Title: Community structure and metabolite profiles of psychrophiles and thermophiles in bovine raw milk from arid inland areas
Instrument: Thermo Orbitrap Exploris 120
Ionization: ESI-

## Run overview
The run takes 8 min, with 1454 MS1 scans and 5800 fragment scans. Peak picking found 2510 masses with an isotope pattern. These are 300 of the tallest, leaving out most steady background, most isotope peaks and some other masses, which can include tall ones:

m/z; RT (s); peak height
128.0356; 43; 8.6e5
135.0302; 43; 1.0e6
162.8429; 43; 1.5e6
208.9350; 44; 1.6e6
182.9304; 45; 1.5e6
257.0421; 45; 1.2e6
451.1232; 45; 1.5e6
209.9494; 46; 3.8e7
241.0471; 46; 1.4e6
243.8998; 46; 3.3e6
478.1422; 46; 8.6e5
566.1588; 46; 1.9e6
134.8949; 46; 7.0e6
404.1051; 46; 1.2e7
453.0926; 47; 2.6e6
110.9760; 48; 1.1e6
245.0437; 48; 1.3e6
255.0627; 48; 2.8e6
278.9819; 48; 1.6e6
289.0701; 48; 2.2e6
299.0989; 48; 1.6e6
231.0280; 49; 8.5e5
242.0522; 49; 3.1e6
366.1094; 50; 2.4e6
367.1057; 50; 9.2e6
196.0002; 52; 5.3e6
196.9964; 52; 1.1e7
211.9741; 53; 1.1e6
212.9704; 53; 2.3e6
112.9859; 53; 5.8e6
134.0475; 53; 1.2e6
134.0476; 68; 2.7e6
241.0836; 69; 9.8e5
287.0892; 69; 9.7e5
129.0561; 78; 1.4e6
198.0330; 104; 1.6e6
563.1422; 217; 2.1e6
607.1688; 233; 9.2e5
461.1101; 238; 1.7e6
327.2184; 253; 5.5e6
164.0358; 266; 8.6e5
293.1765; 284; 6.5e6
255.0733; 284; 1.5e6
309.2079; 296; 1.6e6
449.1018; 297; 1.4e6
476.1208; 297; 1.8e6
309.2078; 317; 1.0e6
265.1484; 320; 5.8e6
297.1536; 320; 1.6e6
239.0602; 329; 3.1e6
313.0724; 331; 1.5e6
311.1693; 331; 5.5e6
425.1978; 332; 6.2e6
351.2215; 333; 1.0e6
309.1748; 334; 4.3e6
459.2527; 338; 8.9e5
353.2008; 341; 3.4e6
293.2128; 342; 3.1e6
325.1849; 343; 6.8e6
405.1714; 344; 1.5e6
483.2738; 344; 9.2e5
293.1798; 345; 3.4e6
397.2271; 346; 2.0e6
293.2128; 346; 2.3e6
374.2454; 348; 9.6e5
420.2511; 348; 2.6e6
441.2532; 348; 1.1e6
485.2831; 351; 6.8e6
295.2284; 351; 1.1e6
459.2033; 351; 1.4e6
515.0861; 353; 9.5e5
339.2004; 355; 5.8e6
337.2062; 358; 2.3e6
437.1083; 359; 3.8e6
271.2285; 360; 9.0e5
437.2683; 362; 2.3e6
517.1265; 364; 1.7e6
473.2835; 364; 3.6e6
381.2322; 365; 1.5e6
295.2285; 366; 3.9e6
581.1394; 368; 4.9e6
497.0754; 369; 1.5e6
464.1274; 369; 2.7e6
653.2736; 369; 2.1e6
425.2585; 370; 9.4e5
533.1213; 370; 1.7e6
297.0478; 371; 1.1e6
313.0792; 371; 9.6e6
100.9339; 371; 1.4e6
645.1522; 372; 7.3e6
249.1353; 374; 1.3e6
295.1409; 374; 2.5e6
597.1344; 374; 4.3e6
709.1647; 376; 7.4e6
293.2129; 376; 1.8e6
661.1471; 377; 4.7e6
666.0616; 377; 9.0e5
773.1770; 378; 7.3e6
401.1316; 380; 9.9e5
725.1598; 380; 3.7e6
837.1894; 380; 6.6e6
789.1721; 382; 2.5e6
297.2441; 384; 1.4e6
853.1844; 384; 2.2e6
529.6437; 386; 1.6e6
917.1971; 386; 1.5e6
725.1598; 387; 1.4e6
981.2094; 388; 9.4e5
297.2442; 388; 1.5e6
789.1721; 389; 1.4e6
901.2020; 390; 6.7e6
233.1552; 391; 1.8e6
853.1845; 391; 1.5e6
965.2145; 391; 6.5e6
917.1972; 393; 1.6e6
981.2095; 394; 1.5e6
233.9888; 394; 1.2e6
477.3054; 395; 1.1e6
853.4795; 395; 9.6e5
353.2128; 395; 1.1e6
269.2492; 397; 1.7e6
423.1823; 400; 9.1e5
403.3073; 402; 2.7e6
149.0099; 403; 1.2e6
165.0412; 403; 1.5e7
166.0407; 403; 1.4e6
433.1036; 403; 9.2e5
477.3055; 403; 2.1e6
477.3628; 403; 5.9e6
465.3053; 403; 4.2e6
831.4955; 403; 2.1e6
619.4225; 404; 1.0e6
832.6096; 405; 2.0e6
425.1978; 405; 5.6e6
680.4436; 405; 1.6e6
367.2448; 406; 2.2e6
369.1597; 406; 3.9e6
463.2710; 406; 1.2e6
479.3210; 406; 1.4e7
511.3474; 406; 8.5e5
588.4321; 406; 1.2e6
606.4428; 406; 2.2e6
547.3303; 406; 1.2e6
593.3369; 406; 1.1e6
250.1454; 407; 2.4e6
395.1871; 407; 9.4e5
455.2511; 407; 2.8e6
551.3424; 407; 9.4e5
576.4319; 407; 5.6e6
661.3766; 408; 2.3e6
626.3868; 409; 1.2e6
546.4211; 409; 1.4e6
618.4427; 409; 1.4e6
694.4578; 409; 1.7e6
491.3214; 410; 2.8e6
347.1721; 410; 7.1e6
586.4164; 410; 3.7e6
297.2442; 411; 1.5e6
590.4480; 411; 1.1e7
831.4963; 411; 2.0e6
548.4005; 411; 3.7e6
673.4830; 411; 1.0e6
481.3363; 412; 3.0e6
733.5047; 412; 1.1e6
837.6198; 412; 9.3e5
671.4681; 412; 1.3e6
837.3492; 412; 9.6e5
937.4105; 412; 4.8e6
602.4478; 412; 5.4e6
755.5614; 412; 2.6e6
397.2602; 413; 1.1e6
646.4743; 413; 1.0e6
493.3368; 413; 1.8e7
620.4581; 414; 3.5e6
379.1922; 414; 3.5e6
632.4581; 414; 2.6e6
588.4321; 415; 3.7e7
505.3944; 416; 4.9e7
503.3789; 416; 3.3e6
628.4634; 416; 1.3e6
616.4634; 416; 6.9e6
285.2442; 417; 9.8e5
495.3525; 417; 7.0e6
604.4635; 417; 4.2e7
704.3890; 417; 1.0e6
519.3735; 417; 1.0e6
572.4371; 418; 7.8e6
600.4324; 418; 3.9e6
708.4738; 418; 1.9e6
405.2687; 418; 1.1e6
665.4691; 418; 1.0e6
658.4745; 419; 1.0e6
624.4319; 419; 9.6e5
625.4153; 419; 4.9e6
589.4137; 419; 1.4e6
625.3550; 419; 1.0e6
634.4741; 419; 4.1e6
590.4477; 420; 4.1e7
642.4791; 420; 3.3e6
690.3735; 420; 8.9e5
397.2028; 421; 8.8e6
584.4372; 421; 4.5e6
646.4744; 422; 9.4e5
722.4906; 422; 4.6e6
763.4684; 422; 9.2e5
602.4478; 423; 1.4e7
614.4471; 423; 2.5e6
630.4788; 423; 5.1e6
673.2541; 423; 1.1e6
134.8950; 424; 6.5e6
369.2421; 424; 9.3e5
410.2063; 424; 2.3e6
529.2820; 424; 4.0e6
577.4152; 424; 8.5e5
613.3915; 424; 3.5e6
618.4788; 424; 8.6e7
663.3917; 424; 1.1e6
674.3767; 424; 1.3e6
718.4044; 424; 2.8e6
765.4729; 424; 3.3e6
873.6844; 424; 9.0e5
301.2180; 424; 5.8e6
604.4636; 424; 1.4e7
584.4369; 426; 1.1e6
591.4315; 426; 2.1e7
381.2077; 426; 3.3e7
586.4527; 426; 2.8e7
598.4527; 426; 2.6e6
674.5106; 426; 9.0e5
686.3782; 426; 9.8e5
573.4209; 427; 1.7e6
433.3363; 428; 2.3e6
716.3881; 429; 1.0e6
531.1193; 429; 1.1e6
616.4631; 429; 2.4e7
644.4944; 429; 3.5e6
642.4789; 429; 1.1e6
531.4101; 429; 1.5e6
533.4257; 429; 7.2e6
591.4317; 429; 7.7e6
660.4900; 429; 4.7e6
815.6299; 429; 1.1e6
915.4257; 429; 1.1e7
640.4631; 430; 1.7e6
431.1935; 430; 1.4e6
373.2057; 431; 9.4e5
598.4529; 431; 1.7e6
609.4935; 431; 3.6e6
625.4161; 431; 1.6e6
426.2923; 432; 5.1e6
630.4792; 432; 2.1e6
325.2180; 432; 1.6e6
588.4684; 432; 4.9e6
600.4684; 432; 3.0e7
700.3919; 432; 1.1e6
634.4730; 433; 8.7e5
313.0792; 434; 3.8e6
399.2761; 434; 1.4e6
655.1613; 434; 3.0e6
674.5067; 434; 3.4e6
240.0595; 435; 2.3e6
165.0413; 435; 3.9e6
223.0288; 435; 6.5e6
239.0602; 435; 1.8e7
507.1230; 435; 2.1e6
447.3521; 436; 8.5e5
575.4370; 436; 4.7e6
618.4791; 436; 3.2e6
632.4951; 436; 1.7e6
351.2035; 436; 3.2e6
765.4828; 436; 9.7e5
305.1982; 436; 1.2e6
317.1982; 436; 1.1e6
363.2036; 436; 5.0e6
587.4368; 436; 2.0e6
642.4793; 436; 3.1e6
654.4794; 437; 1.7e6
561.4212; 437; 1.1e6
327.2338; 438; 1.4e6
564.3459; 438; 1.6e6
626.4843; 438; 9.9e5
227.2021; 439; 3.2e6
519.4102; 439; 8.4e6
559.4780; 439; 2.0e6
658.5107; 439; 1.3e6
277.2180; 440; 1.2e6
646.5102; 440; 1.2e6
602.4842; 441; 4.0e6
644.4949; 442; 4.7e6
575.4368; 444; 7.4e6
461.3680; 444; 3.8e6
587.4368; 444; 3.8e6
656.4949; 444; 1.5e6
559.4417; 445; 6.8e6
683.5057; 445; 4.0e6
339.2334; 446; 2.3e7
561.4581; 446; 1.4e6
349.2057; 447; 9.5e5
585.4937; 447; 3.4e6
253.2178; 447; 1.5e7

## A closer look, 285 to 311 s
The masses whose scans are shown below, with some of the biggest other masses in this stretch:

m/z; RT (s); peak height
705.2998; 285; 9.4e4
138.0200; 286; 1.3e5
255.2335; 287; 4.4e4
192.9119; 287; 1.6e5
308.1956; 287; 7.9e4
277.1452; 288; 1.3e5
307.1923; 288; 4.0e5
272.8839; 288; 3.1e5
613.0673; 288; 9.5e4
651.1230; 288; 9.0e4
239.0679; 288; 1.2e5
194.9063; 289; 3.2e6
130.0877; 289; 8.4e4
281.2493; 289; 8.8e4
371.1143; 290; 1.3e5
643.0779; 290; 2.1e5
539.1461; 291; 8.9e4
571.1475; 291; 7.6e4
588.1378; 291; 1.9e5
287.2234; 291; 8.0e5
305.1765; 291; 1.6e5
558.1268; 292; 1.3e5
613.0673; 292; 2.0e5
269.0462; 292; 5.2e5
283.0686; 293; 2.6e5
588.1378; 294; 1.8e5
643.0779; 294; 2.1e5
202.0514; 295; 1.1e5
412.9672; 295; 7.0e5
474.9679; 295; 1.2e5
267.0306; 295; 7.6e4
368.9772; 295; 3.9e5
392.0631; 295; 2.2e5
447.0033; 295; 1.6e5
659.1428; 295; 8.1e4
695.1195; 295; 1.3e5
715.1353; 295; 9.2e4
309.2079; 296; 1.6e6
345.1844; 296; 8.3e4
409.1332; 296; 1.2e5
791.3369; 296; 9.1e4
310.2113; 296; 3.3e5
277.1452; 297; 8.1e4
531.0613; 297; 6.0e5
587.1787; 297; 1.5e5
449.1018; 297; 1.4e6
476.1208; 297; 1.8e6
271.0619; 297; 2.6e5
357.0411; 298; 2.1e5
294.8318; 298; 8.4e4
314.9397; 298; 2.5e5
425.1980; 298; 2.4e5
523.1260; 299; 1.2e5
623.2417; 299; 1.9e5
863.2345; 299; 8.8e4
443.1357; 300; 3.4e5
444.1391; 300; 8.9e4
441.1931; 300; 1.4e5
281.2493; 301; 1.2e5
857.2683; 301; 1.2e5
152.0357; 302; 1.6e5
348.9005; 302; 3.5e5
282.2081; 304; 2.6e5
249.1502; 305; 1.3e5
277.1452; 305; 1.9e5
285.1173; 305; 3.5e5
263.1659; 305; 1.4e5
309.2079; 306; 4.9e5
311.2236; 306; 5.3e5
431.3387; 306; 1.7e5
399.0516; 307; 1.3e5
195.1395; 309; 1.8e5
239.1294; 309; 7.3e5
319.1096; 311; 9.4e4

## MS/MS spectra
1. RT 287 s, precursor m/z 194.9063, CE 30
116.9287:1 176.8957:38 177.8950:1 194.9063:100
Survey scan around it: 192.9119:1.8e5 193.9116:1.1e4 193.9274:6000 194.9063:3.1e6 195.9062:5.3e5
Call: Likely inorganic or metal-containing ion.

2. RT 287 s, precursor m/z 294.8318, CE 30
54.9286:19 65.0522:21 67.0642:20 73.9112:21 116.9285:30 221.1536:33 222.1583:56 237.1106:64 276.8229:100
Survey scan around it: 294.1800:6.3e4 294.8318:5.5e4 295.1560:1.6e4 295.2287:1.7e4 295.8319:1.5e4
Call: Likely inorganic or metal-containing ion. A better scan would help confirm this. The spectrum may be mixed.

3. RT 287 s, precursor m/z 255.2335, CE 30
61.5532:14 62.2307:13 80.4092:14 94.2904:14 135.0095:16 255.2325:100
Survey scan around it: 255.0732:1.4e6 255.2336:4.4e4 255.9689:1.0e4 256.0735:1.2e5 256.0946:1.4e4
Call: Composition C16H31O2-; not identified further. A better scan would help confirm this. The spectrum may be mixed.

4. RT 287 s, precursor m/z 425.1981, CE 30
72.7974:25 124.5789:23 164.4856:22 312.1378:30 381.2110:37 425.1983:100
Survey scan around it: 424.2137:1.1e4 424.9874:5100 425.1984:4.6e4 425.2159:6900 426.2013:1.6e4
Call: Ion formula probably C25H29O6-. A better scan would help confirm this.

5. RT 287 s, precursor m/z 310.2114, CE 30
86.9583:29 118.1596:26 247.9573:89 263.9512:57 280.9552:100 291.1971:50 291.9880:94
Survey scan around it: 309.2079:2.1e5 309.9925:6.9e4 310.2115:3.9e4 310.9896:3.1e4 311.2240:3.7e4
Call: Ion formula probably C18H29O4-. What was isolated is the M+1 isotope of that ion. The spectrum may be mixed.

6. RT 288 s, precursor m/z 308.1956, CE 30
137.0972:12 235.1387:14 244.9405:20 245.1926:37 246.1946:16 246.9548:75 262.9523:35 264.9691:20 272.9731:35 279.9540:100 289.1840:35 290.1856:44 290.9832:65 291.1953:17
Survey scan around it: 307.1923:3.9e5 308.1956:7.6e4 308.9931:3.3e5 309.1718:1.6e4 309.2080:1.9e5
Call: Ion formula probably C18H27O4-. What was isolated is the M+1 isotope of that ion. The spectrum may be mixed.

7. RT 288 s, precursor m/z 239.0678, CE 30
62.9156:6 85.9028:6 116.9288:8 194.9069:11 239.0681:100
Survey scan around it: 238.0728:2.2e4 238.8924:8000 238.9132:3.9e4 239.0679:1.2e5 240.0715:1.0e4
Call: Ion formula probably C10H11N2O5-.

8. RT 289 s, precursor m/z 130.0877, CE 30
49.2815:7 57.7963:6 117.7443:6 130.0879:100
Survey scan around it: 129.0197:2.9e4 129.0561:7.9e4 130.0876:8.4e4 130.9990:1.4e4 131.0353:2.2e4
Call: Composition C6H12NO2-; not identified further. A better scan would help confirm this.

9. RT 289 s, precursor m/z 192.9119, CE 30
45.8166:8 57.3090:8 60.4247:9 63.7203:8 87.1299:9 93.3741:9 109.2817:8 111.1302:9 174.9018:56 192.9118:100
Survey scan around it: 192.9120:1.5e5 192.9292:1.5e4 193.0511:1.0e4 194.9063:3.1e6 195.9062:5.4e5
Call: Likely inorganic or metal-containing ion. A better scan would help confirm this.

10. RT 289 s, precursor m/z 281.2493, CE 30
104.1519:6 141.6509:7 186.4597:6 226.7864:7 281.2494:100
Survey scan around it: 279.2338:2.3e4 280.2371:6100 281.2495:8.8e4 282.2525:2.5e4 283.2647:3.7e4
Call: Composition C18H33O2-; not identified further. A better scan would help confirm this.

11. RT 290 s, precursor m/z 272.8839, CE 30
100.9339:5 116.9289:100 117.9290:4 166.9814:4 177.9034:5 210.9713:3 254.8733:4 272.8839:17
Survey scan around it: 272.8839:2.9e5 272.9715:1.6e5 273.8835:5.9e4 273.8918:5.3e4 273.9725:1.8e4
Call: Likely inorganic or metal-containing ion.

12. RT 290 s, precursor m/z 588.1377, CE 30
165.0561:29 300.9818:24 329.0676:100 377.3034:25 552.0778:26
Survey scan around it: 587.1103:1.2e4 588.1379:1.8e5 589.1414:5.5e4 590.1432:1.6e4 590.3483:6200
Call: Ranked ion formulas (unconfirmed): C19H32N3O14P2-, score 0.47.

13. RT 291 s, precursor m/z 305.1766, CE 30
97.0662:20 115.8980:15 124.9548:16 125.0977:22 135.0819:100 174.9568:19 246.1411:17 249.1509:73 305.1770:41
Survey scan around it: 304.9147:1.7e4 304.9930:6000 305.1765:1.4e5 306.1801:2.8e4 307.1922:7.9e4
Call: A weak lead: FA 18:5;O2, C18H26O4, [M-H]-.
Annotated peaks:
  97.0662: C6H9O-
  125.0977: C8H13O-
  135.0819: C9H11O-
  249.1509: C15H21O3- (C3H4O lost)
  305.1770: precursor

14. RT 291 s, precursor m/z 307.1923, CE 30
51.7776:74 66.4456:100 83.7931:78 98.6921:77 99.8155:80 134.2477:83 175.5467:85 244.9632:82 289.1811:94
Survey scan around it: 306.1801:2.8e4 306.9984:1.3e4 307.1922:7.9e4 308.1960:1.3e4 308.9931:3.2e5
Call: Composition C18H27O4-; not identified further. A better scan would help confirm this. Much of the strong signal is not assigned to this ion.

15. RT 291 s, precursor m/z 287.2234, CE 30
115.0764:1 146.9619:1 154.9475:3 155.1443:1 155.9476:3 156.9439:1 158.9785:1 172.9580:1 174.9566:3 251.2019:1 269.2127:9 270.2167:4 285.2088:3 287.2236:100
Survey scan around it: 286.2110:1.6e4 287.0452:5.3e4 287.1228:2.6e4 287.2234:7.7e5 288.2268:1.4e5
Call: Ion C16H31O4-, likely [M-H]- of C16H32O4; structure open.

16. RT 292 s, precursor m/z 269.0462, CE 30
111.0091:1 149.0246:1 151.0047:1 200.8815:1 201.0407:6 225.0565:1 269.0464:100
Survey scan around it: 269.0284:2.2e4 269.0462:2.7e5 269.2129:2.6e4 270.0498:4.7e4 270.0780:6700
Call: Ion C15H9O5-, likely [M-H]- of C15H10O5; structure open.

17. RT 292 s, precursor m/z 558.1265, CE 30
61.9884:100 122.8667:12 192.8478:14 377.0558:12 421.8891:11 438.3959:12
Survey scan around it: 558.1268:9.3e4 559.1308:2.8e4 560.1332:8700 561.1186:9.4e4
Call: Ranked ion formulas (unconfirmed): C26H24NO13-, score 0.59; C18H30N3O13P2-, score 0.11.

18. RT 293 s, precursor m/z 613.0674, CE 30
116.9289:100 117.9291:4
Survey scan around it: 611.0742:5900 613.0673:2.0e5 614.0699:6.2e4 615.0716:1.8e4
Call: Likely inorganic or metal-containing ion.

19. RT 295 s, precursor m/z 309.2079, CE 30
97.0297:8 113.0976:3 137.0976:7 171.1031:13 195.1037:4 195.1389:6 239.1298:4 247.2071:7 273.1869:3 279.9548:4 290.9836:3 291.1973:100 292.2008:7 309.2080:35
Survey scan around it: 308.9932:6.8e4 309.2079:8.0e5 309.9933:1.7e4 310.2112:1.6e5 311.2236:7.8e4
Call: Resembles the [M-H]- spectrum of FA 18:2;O (m/z 295.2279); the precursor differs by +O -H2. That gives C18H30O4 ([M-H]-). Treat the relationship as a lead only.
Annotated peaks:
  137.0976: C9H13O-
  171.1031: C9H15O3-
  195.1389: C12H19O2-
  247.2071: C17H27O- (CH2O3 lost)
  273.1869: C18H25O2- (2 H2O lost)
  291.1973: C18H27O3- (H2O lost)
  309.2080: precursor

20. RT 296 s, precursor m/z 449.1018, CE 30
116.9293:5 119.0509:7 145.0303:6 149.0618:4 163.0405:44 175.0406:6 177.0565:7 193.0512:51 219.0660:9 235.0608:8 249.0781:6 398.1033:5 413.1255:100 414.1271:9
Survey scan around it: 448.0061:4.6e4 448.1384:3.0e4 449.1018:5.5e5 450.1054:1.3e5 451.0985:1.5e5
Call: Ion formula probably C22H22ClO8-.
Annotated peaks:
  119.0509: C8H7O-
  145.0303: C9H5O2-
  149.0618: C9H9O2-
  163.0405: C9H7O3-
  175.0406: C10H7O3-
  177.0565: C10H9O3-
  193.0512: C10H9O4-
  219.0660: C12H11O4-
  235.0608: C12H11O5-
  249.0781: C13H13O5-
  413.1255: C22H21O8- (HCl lost)

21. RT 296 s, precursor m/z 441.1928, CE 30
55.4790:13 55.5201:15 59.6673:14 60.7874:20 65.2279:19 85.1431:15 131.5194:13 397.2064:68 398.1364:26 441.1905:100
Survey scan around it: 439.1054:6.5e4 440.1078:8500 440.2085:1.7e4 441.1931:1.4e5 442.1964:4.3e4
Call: Composition C25H29O7-; not identified further. A better scan would help confirm this.

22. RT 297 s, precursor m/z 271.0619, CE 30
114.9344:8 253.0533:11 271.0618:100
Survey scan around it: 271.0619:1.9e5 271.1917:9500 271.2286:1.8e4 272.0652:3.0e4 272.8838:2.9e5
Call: Composition C15H11O5-; not identified further. A better scan would help confirm this.

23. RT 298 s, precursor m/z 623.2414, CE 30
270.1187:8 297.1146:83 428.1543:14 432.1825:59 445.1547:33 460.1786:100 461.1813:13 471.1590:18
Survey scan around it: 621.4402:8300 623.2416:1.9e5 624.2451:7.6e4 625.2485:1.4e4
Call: Likely Grossamide or its isomer, COc1cc(C2Oc3c(OC)cc(C=CC(=O)NCCc4ccc(O)cc4)cc3C2C(=O)NCCc2ccc(O)cc2)ccc1O or a close isomer (C36H36N2O8, [M-H]-).
Annotated peaks:
  297.1146: C18H17O4-
  428.1543: C29H20N2O2-•
  432.1825: C26H26NO5-
  445.1547: C26H23NO6-•
  460.1786: C27H26NO6-
  471.1590: C27H23N2O6-

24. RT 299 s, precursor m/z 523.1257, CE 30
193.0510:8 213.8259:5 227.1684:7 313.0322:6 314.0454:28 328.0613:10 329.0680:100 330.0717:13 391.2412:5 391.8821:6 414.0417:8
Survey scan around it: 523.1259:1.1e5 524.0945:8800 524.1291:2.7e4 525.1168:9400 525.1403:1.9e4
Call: Composition C27H23O11-; not identified further.
Annotated peaks:
  193.0510: C10H9O4-
  329.0680: C17H13O7-

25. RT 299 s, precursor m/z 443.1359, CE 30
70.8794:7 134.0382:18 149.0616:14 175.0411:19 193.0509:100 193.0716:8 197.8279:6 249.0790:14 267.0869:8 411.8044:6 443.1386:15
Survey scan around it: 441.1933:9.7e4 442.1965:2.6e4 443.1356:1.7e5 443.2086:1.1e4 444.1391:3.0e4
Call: Likely Diferuloyl glycerol, COc1cc(C=CC(=O)OCC(O)COC(=O)C=Cc2ccc(O)c(OC)c2)ccc1O or a close isomer (C23H24O9, [M-H]-). Class: Cinnamic acids and derivatives.
Possible structures for C23H24O9 [M-H]- (probability):
  Diferuloyl glycerol, COc1cc(C=CC(=O)OCC(O)COC(=O)C=Cc2ccc(O)c(OC)c2)ccc1O, p=0.34
  1,2-diferuloyl-glycerol, COc1cc(C=CC(=O)OCC(CO)OC(=O)C=Cc2ccc(O)c(OC)c2)ccc1O, p=0.09
  something else, p=0.57
Annotated peaks:
  134.0382: C8H6O2-•
  149.0616: C9H9O2-
  175.0411: C10H7O3-
  193.0509: C10H9O4-
  193.0716: C7H13O6-
  443.1386: precursor

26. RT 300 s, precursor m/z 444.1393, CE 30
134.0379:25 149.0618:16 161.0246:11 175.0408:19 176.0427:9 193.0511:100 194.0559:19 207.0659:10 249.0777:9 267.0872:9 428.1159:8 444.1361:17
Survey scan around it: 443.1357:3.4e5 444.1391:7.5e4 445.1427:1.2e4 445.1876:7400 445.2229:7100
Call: Likely Diferuloyl glycerol, COc1cc(C=CC(=O)OCC(O)COC(=O)C=Cc2ccc(O)c(OC)c2)ccc1O or a close isomer (C23H24O9, [M-H]-). Class: Cinnamic acids and derivatives. What was isolated is the M+1 isotope of that ion.

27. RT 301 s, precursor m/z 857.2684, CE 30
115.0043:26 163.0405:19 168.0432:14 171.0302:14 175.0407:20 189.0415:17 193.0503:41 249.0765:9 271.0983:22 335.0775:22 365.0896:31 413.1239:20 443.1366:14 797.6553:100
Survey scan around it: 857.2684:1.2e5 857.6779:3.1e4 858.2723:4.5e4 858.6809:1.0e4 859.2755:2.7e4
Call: Unassigned.

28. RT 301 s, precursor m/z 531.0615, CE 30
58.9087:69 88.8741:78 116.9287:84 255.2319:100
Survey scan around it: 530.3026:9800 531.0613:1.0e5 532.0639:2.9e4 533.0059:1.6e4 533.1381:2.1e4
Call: Likely inorganic or metal-containing ion.

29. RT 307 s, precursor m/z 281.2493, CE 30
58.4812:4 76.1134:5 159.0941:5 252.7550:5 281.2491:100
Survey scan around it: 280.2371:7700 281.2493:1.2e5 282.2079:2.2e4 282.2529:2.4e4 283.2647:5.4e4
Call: Composition C18H33O2-; not identified further. A better scan would help confirm this.

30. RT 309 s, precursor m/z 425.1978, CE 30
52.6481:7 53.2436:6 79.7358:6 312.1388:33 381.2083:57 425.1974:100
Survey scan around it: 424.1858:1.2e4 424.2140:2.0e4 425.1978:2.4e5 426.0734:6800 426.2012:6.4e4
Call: Ion C25H29O6-, likely [M-H]- of C25H30O6; structure open.
Annotated peaks:
  381.2083: C24H29O4- (CO2 lost)
  425.1974: precursor

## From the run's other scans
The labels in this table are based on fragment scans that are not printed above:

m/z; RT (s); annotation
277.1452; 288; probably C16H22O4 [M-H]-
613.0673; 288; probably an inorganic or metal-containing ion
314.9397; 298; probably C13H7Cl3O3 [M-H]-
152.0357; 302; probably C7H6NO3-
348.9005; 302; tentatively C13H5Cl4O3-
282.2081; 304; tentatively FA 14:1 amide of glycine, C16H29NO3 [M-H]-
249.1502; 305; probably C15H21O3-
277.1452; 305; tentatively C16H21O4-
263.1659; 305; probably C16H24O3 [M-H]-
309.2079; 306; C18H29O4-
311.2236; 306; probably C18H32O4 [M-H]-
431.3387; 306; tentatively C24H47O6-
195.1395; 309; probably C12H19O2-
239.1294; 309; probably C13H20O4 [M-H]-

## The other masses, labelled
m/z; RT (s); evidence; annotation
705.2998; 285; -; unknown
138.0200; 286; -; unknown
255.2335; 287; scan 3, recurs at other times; probably C16H31O2- (the spectrum may be mixed) (perhaps background, or a peak's tail)
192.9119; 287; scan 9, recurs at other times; probably an inorganic or metal-containing ion (perhaps background, or a peak's tail)
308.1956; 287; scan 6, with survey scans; probably an isotope peak of 307.1923
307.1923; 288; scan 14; probably C18H27O4- (the spectrum may be mixed)
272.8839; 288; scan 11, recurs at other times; probably an inorganic or metal-containing ion (perhaps background, or a peak's tail)
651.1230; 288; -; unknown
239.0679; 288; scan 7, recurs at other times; tentatively C10H11N2O5- (perhaps background, or a peak's tail)
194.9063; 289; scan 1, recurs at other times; probably an inorganic or metal-containing ion (perhaps background, or a peak's tail)
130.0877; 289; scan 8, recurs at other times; probably C6H12NO2- (perhaps background, or a peak's tail)
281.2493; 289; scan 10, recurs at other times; probably C18H33O2- (perhaps background, or a peak's tail)
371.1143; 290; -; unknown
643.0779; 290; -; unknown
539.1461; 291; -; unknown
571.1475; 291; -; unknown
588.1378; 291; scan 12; unknown
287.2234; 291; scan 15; probably C16H32O4 [M-H]-
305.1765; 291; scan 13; tentatively FA 18:5;O2, C18H26O4 [M-H]-
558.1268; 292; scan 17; unknown
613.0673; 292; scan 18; probably an inorganic or metal-containing ion
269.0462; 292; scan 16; probably C15H10O5 [M-H]-
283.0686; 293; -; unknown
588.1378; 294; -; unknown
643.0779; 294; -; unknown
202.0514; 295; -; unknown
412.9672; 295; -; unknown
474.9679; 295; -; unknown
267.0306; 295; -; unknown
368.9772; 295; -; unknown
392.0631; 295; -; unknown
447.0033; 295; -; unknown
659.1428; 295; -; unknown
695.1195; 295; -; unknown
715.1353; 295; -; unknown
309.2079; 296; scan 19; probably C18H30O4 [M-H]-
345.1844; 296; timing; probably [M+Cl]- of the molecule that gives 309.2079 (C18H30O4)
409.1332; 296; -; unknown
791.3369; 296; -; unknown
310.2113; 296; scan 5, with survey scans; probably an isotope peak of 309.2079
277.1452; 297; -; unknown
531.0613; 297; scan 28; probably an inorganic or metal-containing ion
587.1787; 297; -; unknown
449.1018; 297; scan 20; tentatively C22H22ClO8-
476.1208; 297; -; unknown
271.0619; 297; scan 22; probably C15H11O5-
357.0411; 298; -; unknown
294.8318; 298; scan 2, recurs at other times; probably an inorganic or metal-containing ion (perhaps background, or a peak's tail)
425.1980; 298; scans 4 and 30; probably C25H30O6 [M-H]-
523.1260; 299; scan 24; C27H23O11-
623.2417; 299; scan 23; likely Grossamide or its isomer, C36H36N2O8 [M-H]-
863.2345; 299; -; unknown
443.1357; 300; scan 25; likely Diferuloyl glycerol or an isomer, C23H24O9 [M-H]-
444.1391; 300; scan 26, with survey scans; probably an isotope peak of 443.1357
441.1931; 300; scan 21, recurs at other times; probably C25H29O7- (perhaps background, or a peak's tail)
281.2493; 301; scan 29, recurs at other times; probably C18H33O2- (perhaps background, or a peak's tail)
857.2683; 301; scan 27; unknown
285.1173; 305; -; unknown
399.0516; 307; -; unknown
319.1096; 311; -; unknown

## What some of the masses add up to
- At 296 s, 2 masses probably come from one molecule, C18H30O4: 309.2079 [M-H]- and 345.1844 [M+Cl]-.